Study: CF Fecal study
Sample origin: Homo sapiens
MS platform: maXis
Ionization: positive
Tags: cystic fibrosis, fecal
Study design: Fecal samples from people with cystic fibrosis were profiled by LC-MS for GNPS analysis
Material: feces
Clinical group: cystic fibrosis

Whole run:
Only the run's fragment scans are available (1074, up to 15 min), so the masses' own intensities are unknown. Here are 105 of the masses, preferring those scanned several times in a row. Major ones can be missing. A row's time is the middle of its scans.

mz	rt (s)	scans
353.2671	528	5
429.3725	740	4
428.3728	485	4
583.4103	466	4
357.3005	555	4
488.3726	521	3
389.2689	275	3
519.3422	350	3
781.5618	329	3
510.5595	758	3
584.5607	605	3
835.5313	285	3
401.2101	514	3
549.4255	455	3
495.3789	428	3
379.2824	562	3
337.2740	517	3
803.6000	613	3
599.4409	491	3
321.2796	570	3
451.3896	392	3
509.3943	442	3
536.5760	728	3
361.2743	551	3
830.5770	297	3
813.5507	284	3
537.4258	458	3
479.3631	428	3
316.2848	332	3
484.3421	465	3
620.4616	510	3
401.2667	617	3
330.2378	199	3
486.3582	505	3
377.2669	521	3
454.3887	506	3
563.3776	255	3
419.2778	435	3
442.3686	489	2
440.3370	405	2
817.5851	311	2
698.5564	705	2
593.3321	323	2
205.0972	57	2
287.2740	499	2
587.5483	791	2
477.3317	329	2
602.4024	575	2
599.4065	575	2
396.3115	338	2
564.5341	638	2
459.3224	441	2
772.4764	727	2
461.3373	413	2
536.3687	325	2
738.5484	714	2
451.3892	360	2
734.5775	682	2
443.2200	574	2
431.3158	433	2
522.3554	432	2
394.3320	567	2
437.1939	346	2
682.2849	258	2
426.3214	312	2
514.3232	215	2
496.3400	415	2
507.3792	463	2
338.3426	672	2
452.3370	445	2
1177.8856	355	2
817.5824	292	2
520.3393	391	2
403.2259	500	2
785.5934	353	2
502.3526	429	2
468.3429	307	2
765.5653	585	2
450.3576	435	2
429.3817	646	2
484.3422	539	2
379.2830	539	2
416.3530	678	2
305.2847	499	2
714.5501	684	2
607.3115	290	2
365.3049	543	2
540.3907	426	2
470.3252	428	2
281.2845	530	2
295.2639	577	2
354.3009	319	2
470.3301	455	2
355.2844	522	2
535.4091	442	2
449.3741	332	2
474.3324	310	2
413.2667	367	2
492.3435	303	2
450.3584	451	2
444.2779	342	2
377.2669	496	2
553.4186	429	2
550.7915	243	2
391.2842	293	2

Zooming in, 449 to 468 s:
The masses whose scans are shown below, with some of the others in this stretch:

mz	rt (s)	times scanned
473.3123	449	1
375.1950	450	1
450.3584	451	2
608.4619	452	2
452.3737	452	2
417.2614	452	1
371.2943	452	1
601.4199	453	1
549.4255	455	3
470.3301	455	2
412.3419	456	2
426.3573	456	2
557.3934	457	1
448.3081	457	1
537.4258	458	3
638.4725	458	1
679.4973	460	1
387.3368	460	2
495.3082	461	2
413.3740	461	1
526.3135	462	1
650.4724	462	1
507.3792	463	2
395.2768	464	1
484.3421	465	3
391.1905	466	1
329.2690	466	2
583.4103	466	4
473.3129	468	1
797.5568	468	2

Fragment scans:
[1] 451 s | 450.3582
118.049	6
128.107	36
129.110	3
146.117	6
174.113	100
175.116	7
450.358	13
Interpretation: Tentative composition C27H48NO4+.
Peak formulas, by exact mass:
450.358 = precursor
174.113 = C8H16NO3+
146.117 = C7H16NO2+
128.107 = C7H14NO+
118.049 = C4H8NO3+

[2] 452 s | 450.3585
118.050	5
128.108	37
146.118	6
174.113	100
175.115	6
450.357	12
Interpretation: Tentative composition C27H48NO4+.
Peak formulas, by exact mass:
450.357 = precursor
174.113 = C8H16NO3+
146.118 = C7H16NO2+
128.108 = C7H14NO+
118.050 = C4H8NO3+

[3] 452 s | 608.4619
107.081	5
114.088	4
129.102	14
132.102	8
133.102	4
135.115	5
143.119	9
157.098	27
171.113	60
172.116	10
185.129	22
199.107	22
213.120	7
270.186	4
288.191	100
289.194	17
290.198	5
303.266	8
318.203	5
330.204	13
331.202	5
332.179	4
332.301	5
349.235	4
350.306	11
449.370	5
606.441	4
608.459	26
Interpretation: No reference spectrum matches. No formula scored well. Low-mass fragments fit 143.119 C7H15N2O+, 132.102 C6H14NO2+, 129.102 C6H13N2O+.

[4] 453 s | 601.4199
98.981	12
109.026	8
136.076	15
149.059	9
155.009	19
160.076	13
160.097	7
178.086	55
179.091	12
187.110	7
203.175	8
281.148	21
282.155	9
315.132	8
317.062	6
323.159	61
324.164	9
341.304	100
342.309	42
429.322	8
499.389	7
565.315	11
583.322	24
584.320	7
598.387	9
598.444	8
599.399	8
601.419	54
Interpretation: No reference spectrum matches. No formula scored well. Low-mass fragments fit 160.097 C7H14NO3+, 136.076 C8H10NO+.

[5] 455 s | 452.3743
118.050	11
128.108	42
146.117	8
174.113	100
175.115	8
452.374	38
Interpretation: Formula only (level 4): ion C27H50NO4+; adduct uncertain.
Peak formulas, by exact mass:
452.374 = precursor
174.113 = C8H16NO3+
146.117 = C7H16NO2+
128.108 = C7H14NO+
118.050 = C4H8NO3+

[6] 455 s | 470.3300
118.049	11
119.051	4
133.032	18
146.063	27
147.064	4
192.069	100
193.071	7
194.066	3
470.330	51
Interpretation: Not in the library, but it fragments like FA 19:1 amide of methionine offset by +42.0106 = +C2H2O. That gives C26H47NO4S ([M+H]+). The scaffold is a hypothesis.
Peak formulas, by exact mass:
470.330 = precursor
192.069 = C7H14NO3S+
146.063 = C6H12NOS+
133.032 = C5H9O2S+

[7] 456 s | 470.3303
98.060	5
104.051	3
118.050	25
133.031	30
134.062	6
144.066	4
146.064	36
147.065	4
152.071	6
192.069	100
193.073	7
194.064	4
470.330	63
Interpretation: Tentative composition C26H48NO4S+.
Peak formulas, by exact mass:
470.330 = precursor
194.064 = C10H12NOS+
192.069 = C7H14NO3S+
152.071 = C8H10NO2+
146.064 = C6H12NOS+
133.031 = C5H9O2S+
118.050 = C4H8NO3+
98.060 = C5H8NO+

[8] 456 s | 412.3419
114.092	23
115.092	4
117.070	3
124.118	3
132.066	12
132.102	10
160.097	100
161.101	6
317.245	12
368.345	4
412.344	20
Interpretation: Tentative composition C24H46NO4+.
Peak formulas, by exact mass:
412.344 = precursor
160.097 = C7H14NO3+
132.102 = C6H14NO2+
132.066 = C5H10NO3+
114.092 = C6H12NO+

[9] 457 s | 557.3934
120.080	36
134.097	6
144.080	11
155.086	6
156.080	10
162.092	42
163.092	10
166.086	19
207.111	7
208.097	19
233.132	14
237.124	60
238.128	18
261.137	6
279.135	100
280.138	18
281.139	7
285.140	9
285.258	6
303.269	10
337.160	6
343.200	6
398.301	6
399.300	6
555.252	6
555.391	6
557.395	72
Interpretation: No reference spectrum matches. No formula scored well. Low-mass fragments fit 144.080 C10H10N+, 134.097 C9H12N+, 120.080 C8H10N+.

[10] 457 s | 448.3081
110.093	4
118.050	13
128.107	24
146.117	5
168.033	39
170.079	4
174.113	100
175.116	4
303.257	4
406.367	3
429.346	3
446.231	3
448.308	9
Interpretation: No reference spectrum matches. No formula scored well. Low-mass fragments fit 174.113 C8H16NO3+, 128.107 C7H14NO+, 118.050 C4H8NO3+.

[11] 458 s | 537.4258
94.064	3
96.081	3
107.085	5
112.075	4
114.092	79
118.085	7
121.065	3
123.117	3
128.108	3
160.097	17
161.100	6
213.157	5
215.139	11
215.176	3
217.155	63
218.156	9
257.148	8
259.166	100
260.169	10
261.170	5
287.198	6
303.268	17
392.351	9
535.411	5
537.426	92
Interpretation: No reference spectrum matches. Candidate ion formulas, none certain: C31H57N2O5+, score 0.60. If C31H57N2O5+: assigned product ions: 392.351 C25H46NO2+, 303.268 C21H35O+, 287.198 C14H27N2O4+, 259.166 C12H23N2O4+, 217.155 C10H21N2O3+, 215.139 C10H19N2O3+, 160.097 C7H14NO3+, 118.085 C5H12NO2+, 114.092 C6H12NO+, 112.075 C6H10NO+, 107.085 C8H11+.

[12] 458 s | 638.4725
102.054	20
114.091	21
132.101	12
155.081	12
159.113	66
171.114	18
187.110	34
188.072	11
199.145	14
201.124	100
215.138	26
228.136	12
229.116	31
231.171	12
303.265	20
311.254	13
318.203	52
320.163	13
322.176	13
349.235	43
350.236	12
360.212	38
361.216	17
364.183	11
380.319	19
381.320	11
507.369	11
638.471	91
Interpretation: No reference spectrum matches. No formula scored well. Low-mass fragments fit 159.113 C7H15N2O2+, 102.054 C4H8NO2+.

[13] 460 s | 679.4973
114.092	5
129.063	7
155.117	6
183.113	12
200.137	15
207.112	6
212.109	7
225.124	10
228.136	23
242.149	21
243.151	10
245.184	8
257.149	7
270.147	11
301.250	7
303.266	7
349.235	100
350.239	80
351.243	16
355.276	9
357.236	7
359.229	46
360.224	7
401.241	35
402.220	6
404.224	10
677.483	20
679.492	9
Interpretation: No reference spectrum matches. No formula scored well. Low-mass fragments fit 114.092 C6H12NO+.

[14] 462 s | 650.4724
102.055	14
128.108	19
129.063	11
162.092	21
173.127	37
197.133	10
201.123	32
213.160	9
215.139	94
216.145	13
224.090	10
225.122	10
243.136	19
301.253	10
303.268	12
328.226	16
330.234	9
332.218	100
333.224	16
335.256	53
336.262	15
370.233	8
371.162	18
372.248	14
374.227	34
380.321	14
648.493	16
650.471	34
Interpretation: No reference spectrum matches. No formula scored well. Low-mass fragments fit 102.055 C4H8NO2+.

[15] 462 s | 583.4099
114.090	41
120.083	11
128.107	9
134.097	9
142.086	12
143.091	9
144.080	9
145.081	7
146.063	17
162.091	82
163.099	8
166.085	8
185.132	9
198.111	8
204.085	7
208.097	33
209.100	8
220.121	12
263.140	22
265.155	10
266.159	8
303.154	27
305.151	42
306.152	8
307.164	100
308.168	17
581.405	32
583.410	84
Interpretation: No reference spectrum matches. No formula scored well. Low-mass fragments fit 144.080 C10H10N+, 134.097 C9H12N+, 128.107 C7H14NO+.

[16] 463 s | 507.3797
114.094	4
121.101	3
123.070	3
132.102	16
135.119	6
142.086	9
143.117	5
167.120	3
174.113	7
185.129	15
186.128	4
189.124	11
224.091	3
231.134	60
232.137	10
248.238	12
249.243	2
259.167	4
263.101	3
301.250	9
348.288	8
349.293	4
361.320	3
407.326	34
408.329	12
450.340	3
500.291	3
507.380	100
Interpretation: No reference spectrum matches. Candidate ion formulas, none certain: C29H51N2O5+, score 0.65. If C29H51N2O5+: assigned ions: 407.326 C24H43N2O3+, 361.320 C23H41N2O+, 349.293 C19H41O5+, 348.288 C22H38NO2+, 248.238 C17H30N+, 231.134 C10H19N2O4+, 224.091 C11H14NO4+, 189.124 C8H17N2O3+, 186.128 C13H16N+, 185.129 C9H17N2O2+, 174.113 C8H16NO3+, 143.117 C7H15N2O+, 142.086 C7H12NO2+, 132.102 C6H14NO2+, 121.101 C9H13+.

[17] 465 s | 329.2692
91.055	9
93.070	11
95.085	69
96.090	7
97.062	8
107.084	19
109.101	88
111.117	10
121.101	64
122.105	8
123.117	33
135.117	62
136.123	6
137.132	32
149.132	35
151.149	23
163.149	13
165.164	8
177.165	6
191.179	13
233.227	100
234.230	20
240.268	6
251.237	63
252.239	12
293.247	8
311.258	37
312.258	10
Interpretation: C19H37O4+; most likely C19H36O4 as [M+H]+. No structure assigned. Likely class: Fatty Acyls.
Peak formulas, by exact mass:
311.258 = C19H35O3+ loss of H2O
293.247 = C19H33O2+ loss of 2 H2O
251.237 = C17H31O+ loss of C2H6O3
233.227 = C17H29+
165.164 = C12H21+
163.149 = C12H19+
151.149 = C11H19+
149.132 = C11H17+
137.132 = C10H17+
135.117 = C10H15+
123.117 = C9H15+
121.101 = C9H13+
111.117 = C8H15+
109.101 = C8H13+
95.085 = C7H11+
93.070 = C7H9+
91.055 = C7H7+

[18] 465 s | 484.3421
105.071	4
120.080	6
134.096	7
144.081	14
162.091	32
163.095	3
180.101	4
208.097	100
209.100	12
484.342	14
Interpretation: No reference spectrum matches. No formula scored well. Low-mass fragments fit 144.081 C10H10N+, 134.096 C9H12N+, 120.080 C8H10N+.

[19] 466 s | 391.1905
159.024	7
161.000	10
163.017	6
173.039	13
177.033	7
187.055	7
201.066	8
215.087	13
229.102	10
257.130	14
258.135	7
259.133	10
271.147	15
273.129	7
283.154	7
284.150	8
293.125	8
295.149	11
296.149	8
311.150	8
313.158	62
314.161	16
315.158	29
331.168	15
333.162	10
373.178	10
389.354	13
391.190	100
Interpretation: Tentative composition C25H27O4+.
Peak formulas, by exact mass:
391.190 = precursor
373.178 = C25H25O3+ loss of H2O
331.168 = C23H23O2+ loss of C2H4O2
315.158 = C19H23O4+ loss of C6H4
313.158 = C23H21O+ loss of C2H6O3
295.149 = C23H19+
271.147 = C21H19+
259.133 = C16H19O3+

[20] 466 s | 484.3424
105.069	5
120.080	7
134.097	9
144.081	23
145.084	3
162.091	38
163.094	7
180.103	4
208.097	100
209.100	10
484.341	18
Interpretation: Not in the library, but it fragments like FA 19:2 amide of phenylalanine offset by +42.0106 = +C2H2O. Formula C30H45NO4, [M+H]+. The formula is firmer than the structure.
Peak formulas, by exact mass:
484.341 = precursor
208.097 = C11H14NO3+
162.091 = C10H12NO+
120.080 = C8H10N+

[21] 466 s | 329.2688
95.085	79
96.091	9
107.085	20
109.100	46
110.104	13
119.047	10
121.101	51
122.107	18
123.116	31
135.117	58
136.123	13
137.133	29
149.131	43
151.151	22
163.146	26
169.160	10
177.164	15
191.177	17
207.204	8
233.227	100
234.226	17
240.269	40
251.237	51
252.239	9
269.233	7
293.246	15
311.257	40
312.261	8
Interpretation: C19H37O4+; most likely C19H36O4 as [M+H]+. No structure assigned. Likely class: Fatty Acyls.
Peak formulas, by exact mass:
311.257 = C19H35O3+ loss of H2O
293.246 = C19H33O2+ loss of 2 H2O
251.237 = C17H31O+ loss of C2H6O3
233.227 = C17H29+
177.164 = C13H21+
135.117 = C10H15+
123.116 = C9H15+
121.101 = C9H13+
109.100 = C8H13+
107.085 = C8H11+
95.085 = C7H11+

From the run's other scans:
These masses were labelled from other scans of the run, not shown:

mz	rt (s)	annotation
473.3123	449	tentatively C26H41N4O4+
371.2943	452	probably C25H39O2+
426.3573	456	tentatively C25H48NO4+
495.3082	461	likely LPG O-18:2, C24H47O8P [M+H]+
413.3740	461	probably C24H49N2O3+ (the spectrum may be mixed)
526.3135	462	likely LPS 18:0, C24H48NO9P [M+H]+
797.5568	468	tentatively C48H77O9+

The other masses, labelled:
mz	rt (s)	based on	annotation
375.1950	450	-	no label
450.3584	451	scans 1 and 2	tentatively C27H48NO4+
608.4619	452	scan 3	no label
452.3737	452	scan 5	C27H50NO4+
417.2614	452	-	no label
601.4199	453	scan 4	no label
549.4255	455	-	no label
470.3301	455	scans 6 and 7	probably C26H47NO4S [M+H]+
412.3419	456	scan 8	tentatively C24H46NO4+
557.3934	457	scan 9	no label
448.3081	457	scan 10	no label
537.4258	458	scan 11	no label
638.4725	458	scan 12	no label
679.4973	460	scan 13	no label
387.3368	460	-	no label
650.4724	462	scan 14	no label
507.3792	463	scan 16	no label
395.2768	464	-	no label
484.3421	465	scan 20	probably C30H45NO4 [M+H]+
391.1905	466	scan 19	tentatively C25H27O4+
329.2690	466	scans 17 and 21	probably C19H36O4 [M+H]+
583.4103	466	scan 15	no label
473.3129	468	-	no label